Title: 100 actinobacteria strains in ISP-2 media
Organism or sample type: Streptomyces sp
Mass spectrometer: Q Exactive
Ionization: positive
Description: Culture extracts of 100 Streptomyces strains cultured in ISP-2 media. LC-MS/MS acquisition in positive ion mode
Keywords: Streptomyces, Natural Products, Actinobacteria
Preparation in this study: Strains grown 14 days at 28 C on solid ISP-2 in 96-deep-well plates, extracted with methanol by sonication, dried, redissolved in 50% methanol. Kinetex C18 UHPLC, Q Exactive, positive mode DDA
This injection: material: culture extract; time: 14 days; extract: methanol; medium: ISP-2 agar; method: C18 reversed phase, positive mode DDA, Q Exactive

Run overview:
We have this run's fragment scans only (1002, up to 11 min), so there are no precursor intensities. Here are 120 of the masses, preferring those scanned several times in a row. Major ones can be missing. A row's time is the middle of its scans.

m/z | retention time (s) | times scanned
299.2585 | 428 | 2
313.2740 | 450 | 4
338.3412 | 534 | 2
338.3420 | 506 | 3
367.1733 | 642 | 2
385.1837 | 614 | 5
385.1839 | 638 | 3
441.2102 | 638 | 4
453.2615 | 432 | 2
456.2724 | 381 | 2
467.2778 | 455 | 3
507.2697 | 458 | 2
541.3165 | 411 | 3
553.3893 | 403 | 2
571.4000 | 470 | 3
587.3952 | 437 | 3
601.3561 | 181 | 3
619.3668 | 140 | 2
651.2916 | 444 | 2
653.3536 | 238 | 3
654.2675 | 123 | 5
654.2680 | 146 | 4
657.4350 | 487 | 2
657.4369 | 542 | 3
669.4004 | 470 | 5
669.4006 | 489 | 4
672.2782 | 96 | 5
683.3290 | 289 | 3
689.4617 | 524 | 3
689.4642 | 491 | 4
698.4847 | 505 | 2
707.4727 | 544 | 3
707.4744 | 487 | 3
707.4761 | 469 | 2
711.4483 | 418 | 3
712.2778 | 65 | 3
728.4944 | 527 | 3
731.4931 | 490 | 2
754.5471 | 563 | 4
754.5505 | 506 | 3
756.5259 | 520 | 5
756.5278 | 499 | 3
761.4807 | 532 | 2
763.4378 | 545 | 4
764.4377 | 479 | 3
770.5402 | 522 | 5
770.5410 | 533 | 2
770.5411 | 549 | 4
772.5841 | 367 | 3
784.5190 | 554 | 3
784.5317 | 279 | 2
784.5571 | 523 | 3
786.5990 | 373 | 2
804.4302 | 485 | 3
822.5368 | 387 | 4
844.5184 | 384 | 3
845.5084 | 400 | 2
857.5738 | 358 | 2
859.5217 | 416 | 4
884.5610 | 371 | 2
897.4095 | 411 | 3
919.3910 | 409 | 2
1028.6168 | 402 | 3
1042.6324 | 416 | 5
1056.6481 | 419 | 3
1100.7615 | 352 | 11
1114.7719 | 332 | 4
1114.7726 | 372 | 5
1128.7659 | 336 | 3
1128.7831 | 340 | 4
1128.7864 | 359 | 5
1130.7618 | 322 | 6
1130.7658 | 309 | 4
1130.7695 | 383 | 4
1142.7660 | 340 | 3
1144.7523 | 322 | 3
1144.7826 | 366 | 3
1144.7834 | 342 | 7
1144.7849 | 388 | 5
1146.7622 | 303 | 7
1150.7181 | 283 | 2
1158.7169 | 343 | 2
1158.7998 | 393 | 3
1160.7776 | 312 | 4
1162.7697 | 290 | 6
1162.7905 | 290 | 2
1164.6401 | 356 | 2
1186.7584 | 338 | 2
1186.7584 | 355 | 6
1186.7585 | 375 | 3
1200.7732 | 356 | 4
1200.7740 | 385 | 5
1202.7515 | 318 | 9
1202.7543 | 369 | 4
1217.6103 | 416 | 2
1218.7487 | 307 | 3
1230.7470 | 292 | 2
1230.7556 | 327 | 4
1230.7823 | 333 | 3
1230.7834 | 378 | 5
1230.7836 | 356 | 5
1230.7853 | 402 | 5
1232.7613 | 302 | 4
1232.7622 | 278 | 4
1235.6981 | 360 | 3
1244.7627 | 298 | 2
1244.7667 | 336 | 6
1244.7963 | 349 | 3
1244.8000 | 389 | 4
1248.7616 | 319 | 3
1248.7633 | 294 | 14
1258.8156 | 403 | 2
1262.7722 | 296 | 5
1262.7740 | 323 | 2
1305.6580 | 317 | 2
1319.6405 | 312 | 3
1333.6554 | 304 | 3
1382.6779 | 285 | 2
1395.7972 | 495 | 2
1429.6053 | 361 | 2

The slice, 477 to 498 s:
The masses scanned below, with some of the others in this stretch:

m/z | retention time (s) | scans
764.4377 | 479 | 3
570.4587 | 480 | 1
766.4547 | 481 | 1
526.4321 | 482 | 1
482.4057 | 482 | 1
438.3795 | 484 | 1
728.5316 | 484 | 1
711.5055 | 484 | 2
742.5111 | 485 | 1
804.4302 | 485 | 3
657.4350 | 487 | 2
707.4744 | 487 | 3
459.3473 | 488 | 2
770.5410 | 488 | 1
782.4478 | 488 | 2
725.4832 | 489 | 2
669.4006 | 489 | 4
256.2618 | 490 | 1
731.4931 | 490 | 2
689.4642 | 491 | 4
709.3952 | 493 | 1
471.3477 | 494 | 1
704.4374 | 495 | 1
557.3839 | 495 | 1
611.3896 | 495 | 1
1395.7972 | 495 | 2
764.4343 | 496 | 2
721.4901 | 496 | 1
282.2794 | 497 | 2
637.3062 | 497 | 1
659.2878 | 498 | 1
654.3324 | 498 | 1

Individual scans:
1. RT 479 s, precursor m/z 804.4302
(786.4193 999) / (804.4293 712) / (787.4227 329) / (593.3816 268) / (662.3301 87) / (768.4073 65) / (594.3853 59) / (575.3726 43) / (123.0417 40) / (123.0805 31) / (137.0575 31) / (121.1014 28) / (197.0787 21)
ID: Likely formula C44H63NO11 ([M+Na]+, ion C44H63NNaO11+). A better scan would help confirm this.

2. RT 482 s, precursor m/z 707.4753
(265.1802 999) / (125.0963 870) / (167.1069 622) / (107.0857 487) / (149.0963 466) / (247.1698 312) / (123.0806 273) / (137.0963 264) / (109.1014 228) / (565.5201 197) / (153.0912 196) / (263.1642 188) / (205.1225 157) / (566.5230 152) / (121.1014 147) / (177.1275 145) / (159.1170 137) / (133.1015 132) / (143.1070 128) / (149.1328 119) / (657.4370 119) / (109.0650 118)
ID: The ion is C40H67O10+.
Ranked candidates: Nigericin, COC1CC(CC2CCC(C)C(C(C)C(=O)O)O2)OC2(OC(C)(C3CCC(C)(C4OC(C5OC(O)(CO)C(C)CC5C)CC4C)O3)CC2C)C1C as [M+H-H2O]+, p=0.20; COC1CC(CC2CCC(C)C(C(C)C(=O)O)O2)OC2(OC(C)(C3CCC(C)(C4OC(C5OC(C=O)C(C)CC5C)CC4C)O3)CC2C)C1C as [M+H]+, p=0.08; Abierixin, COC1CC(CC(O)CCC(C)C=C(C)C(=O)O)OC2(OC(C)(C3CCC(C)(C4OC(C5OC(O)(CO)C(C)CC5C)CC4C)O3)CC2C)C1C as [M+H-H2O]+, p=0.06; other, p=0.66

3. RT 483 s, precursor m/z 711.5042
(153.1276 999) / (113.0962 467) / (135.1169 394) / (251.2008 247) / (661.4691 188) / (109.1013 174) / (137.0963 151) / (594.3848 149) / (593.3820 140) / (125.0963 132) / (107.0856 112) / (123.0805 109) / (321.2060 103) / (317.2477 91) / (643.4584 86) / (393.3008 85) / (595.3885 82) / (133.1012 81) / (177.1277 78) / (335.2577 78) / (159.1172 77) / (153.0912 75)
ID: Tentative formulas, best first: C40H71O10+ 0.66; C37H73N2NaO7P+ 0.10. If right, neutral C40H70O10, [M+H]+. Small ions: 153.1276 C10H17O+, 137.0963 C9H13O+, 135.1169 C10H15+, 125.0963 C8H13O+, 109.1013 C8H13+.

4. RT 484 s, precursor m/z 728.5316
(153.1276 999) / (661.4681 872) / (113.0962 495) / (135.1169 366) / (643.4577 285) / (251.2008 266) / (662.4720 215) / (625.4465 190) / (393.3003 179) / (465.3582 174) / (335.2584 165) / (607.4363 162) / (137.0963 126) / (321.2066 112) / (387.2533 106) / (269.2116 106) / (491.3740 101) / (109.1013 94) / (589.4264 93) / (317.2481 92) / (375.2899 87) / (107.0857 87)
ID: Small ions: 153.1276 C10H17O+, 137.0963 C9H13O+, 135.1169 C10H15+, 109.1013 C8H13+, 107.0857 C8H11+.

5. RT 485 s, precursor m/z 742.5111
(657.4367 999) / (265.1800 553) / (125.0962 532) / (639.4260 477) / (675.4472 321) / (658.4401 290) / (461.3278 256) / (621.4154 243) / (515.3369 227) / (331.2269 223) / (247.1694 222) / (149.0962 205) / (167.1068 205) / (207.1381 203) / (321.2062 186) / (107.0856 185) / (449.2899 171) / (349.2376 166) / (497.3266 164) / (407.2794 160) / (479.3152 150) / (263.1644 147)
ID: Tentatively Nigericin, COC1CC(CC2CCC(C)C(C(C)C(=O)O)O2)OC2(OC(C)(C3CCC(C)(C4OC(C5OC(O)(CO)C(C)CC5C)CC4C)O3)CC2C)C1C (C40H68O11, [M+NH4]+).
Ranked candidates for C40H68O11 [M+NH4]+: Nigericin, COC1CC(CC2CCC(C)C(C(C)C(=O)O)O2)OC2(OC(C)(C3CCC(C)(C4OC(C5OC(O)(CO)C(C)CC5C)CC4C)O3)CC2C)C1C, p=0.53; Abierixin, COC1CC(CC(O)CCC(C)C=C(C)C(=O)O)OC2(OC(C)(C3CCC(C)(C4OC(C5OC(O)(CO)C(C)CC5C)CC4C)O3)CC2C)C1C, p=0.14; other, p=0.33

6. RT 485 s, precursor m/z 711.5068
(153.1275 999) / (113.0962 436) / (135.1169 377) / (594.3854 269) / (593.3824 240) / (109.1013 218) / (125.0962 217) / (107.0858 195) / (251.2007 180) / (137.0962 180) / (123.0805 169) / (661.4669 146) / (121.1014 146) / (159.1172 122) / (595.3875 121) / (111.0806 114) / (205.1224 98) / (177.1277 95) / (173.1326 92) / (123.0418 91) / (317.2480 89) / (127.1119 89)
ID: Tentative formulas, best first: C40H71O10+ 0.12. Small ions: 159.1172 C12H15+, 135.1169 C10H15+, 121.1014 C9H13+, 109.1013 C8H13+, 107.0858 C8H11+.

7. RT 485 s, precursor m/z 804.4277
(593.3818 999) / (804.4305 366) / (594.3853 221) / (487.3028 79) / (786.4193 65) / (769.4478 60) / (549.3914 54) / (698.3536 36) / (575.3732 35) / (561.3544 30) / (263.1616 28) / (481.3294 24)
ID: Likely formula C44H63NO11 ([M+Na]+, ion C44H63NNaO11+).

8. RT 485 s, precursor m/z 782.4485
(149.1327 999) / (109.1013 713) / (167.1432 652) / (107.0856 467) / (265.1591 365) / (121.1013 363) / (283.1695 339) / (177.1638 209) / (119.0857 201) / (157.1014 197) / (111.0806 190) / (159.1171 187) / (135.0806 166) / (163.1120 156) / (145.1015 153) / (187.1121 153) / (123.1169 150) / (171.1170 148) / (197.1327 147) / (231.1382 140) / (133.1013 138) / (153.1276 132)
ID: Appears at about the same time as scan 1, and the two masses fit one molecule, C44H63NO11, as [M+Na]+ there and [M+H]+ here. So this ion is probably C44H64NO11+.

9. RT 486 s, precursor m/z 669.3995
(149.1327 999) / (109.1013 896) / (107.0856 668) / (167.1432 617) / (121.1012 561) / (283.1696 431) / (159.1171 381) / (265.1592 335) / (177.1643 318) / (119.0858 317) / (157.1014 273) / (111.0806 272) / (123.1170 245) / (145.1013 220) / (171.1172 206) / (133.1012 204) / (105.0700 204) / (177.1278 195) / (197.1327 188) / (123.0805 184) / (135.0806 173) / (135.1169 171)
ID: Ion formula probably C39H57O9+.

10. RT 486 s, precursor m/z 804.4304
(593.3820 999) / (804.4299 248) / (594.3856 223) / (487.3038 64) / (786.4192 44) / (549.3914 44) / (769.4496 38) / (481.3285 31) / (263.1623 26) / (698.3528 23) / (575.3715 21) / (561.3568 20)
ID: Likely formula C44H63NO11 ([M+Na]+, ion C44H63NNaO11+).

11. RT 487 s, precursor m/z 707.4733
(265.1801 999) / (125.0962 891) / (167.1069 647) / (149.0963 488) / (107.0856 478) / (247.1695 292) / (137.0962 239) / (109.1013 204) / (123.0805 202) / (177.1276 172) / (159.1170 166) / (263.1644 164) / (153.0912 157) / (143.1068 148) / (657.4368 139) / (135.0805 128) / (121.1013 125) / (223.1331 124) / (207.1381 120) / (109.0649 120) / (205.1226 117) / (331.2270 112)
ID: The ion is C40H67O10+.
Ranked candidates: Nigericin, COC1CC(CC2CCC(C)C(C(C)C(=O)O)O2)OC2(OC(C)(C3CCC(C)(C4OC(C5OC(O)(CO)C(C)CC5C)CC4C)O3)CC2C)C1C as [M+H-H2O]+, p=0.20; COC1CC(CC2CCC(C)C(C(C)C(=O)O)O2)OC2(OC(C)(C3CCC(C)(C4OC(C5OC(C=O)C(C)CC5C)CC4C)O3)CC2C)C1C as [M+H]+, p=0.08; Abierixin, COC1CC(CC(O)CCC(C)C=C(C)C(=O)O)OC2(OC(C)(C3CCC(C)(C4OC(C5OC(O)(CO)C(C)CC5C)CC4C)O3)CC2C)C1C as [M+H-H2O]+, p=0.06; other, p=0.66

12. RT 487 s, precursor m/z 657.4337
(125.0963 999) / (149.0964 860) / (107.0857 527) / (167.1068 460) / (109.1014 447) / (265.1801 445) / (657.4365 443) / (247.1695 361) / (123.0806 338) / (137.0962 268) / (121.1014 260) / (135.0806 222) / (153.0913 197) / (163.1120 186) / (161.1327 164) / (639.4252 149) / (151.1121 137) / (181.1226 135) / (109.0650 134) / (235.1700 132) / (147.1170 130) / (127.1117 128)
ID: Likely formula C39H60O8 ([M+H]+, ion C39H61O8+).
Ranked candidates for C39H60O8 [M+H]+: C=CC=CCCC1OC2CCC3(C)OC4C(O)CC5(C)OC(CCC=C(C)C(C)=CC=O)C(C)CC5OC4CC3OC2CCC1(C)O, p=0.23; C=CC=CCCC1CC(C)(O)CC2OC3CC4OC5CC(C)C(CCC=C(C)C(C)=CC=O)OC5(C)CC(O)C4OC3(C)CCC2O1, p=0.07; other, p=0.70

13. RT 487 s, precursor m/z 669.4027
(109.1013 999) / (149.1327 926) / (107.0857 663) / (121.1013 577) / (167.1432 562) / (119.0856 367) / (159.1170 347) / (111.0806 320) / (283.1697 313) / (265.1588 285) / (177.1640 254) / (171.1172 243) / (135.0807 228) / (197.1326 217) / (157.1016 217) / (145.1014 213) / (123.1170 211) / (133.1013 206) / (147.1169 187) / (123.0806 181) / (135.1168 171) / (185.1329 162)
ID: Ion formula probably C39H57O9+.

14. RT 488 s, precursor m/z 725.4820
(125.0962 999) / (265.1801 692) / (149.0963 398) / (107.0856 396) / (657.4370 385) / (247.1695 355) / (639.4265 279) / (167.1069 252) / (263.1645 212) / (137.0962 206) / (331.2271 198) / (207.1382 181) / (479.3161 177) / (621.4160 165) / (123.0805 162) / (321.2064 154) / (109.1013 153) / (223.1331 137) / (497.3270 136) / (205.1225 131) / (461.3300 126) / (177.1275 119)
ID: Tentatively Nigericin, COC1CC(CC2CCC(C)C(C(C)C(=O)O)O2)OC2(OC(C)(C3CCC(C)(C4OC(C5OC(O)(CO)C(C)CC5C)CC4C)O3)CC2C)C1C or a related isomer (C40H68O11, [M+H]+).
Ranked candidates for C40H68O11 [M+H]+: Nigericin, COC1CC(CC2CCC(C)C(C(C)C(=O)O)O2)OC2(OC(C)(C3CCC(C)(C4OC(C5OC(O)(CO)C(C)CC5C)CC4C)O3)CC2C)C1C, p=0.19; Abierixin, COC1CC(CC(O)CCC(C)C=C(C)C(=O)O)OC2(OC(C)(C3CCC(C)(C4OC(C5OC(O)(CO)C(C)CC5C)CC4C)O3)CC2C)C1C, p=0.13; CC1CC(C)C(O)(CO)OC1C1CC(C)C(C2(C)CCC(C3(C)CC(C)C4(OC(CC5CCC(C)C(C(C)C(=O)O)O5)CC(CO)C4C)O3)O2)O1, p=0.04; other, p=0.64

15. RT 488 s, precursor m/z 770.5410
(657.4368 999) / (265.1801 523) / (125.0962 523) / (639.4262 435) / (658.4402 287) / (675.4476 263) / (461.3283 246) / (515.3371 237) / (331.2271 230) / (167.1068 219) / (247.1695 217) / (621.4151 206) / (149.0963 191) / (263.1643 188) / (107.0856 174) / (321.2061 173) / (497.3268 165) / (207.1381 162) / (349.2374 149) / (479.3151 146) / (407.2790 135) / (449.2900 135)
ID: Likely formula C42H72O11 ([M+NH4]+, ion C42H76NO11+).

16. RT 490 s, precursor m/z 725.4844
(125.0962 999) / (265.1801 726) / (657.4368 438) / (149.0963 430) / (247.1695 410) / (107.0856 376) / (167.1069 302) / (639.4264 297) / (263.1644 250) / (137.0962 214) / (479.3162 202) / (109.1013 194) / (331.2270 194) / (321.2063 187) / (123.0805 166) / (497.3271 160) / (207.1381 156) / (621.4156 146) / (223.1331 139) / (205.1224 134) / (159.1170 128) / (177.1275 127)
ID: Tentatively Nigericin, COC1CC(CC2CCC(C)C(C(C)C(=O)O)O2)OC2(OC(C)(C3CCC(C)(C4OC(C5OC(O)(CO)C(C)CC5C)CC4C)O3)CC2C)C1C or a related isomer (C40H68O11, [M+H]+).
Ranked candidates for C40H68O11 [M+H]+: Nigericin, COC1CC(CC2CCC(C)C(C(C)C(=O)O)O2)OC2(OC(C)(C3CCC(C)(C4OC(C5OC(O)(CO)C(C)CC5C)CC4C)O3)CC2C)C1C, p=0.19; Abierixin, COC1CC(CC(O)CCC(C)C=C(C)C(=O)O)OC2(OC(C)(C3CCC(C)(C4OC(C5OC(O)(CO)C(C)CC5C)CC4C)O3)CC2C)C1C, p=0.13; CC1CC(C)C(O)(CO)OC1C1CC(C)C(C2(C)CCC(C3(C)CC(C)C4(OC(CC5CCC(C)C(C(C)C(=O)O)O5)CC(CO)C4C)O3)O2)O1, p=0.04; other, p=0.64

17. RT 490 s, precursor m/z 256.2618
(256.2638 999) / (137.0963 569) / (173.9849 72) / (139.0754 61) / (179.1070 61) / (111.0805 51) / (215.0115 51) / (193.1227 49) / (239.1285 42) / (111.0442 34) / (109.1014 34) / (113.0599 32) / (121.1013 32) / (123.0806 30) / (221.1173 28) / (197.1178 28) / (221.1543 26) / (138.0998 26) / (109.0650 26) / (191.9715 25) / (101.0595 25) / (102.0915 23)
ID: Unassigned.

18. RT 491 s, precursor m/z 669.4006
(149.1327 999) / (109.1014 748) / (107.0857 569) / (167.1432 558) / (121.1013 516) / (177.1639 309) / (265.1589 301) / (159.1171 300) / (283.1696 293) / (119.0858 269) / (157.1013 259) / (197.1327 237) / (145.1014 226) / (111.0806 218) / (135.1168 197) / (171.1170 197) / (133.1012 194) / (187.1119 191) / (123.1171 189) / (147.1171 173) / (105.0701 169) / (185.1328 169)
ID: Ion formula probably C39H57O9+.

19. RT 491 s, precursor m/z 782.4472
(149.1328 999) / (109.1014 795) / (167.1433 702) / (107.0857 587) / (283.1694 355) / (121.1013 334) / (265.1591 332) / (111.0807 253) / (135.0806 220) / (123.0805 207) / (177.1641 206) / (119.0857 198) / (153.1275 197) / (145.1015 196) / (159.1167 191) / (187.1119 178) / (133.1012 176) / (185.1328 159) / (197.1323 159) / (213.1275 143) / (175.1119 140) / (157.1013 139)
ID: Elutes with scan 1, and the two masses fit one molecule, C44H63NO11, as [M+Na]+ there and [M+H]+ here. From this scan alone: Small ions: 167.1433 C11H19O+, 149.1328 C11H17+, 121.1013 C9H13+, 109.1014 C8H13+, 107.0857 C8H11+.

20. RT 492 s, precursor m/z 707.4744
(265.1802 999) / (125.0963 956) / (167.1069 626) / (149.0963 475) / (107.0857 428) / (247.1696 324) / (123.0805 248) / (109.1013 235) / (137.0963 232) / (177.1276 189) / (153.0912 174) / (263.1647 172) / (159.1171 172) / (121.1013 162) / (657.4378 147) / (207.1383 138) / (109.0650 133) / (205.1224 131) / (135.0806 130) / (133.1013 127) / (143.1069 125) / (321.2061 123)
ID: Appears at about the same time as scan 14, and the two masses fit one molecule, C40H68O11, as [M+H]+ there and [M+H-H2O]+ here. The ion is then C40H67O10+.
Ranked candidates: Nigericin, COC1CC(CC2CCC(C)C(C(C)C(=O)O)O2)OC2(OC(C)(C3CCC(C)(C4OC(C5OC(O)(CO)C(C)CC5C)CC4C)O3)CC2C)C1C as [M+H-H2O]+, p=0.20; COC1CC(CC2CCC(C)C(C(C)C(=O)O)O2)OC2(OC(C)(C3CCC(C)(C4OC(C5OC(C=O)C(C)CC5C)CC4C)O3)CC2C)C1C as [M+H]+, p=0.08; Abierixin, COC1CC(CC(O)CCC(C)C=C(C)C(=O)O)OC2(OC(C)(C3CCC(C)(C4OC(C5OC(O)(CO)C(C)CC5C)CC4C)O3)CC2C)C1C as [M+H-H2O]+, p=0.06; other, p=0.66

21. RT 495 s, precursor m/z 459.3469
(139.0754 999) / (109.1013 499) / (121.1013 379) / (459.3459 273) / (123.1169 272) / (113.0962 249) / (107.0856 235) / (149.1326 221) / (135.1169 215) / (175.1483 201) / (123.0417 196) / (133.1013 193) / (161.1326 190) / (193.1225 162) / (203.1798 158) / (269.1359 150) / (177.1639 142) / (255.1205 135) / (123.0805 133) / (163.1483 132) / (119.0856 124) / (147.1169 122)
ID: The ion is C29H47O4+.

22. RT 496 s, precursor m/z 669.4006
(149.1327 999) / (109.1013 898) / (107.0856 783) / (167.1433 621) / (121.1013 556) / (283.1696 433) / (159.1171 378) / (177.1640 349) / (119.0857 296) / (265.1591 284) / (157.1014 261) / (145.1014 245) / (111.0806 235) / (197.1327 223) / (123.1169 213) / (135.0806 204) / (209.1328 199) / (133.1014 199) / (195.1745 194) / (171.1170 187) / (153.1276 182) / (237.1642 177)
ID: Ion formula probably C39H57O9+.

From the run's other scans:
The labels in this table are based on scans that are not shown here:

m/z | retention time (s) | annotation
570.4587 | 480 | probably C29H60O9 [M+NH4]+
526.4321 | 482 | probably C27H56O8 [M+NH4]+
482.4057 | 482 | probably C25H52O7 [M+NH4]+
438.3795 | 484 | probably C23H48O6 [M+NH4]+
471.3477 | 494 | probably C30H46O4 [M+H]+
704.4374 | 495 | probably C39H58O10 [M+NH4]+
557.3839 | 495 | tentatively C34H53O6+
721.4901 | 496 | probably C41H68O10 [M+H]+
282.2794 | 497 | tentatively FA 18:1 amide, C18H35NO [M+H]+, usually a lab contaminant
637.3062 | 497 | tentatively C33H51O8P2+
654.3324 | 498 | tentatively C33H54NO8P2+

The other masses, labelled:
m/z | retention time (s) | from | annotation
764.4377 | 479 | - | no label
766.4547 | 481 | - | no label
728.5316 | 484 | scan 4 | no label
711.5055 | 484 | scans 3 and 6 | no label
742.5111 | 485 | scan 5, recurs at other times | tentatively Nigericin, C40H68O11 [M+NH4]+ (perhaps background, or a peak's tail)
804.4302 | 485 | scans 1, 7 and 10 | probably C44H63NO11 [M+Na]+
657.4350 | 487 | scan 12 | probably C39H60O8 [M+H]+
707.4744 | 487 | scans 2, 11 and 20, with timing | probably [M+H-H2O]+ of the molecule that gives 725.4832 (tentatively Nigericin or an isomer)
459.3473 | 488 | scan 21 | C29H47O4+
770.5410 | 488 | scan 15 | probably C42H72O11 [M+NH4]+
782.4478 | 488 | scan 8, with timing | probably [M+H]+ of the molecule that gives 804.4302 (C44H63NO11)
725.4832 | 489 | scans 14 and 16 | tentatively Nigericin or an isomer, C40H68O11 [M+H]+
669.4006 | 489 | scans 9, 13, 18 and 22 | tentatively C39H57O9+
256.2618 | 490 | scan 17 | no label
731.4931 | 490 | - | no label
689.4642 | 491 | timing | probably [M+H-2H2O]+ of the molecule that gives 725.4832 (tentatively Nigericin or an isomer)
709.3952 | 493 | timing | probably [M+Na]+ of the molecule that gives 704.4374 (C39H58O10)
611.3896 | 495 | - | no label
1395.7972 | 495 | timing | probably [2M+Na]+ of the molecule that gives 704.4374 (C39H58O10)
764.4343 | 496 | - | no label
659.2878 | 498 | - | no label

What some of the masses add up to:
- At 485 s, 2 masses probably come from one molecule, C44H63NO11: 804.4302 [M+Na]+ and 782.4478 [M+H]+.
- At 489 s, 3 masses probably come from one molecule, tentatively Nigericin or an isomer (C40H68O11): 725.4832 [M+H]+, 707.4744 [M+H-H2O]+ and 689.4642 [M+H-2H2O]+.
- At 495 s, 3 masses probably come from one molecule, C39H58O10: 704.4374 [M+NH4]+, 709.3952 [M+Na]+ and 1395.7972 [2M+Na]+.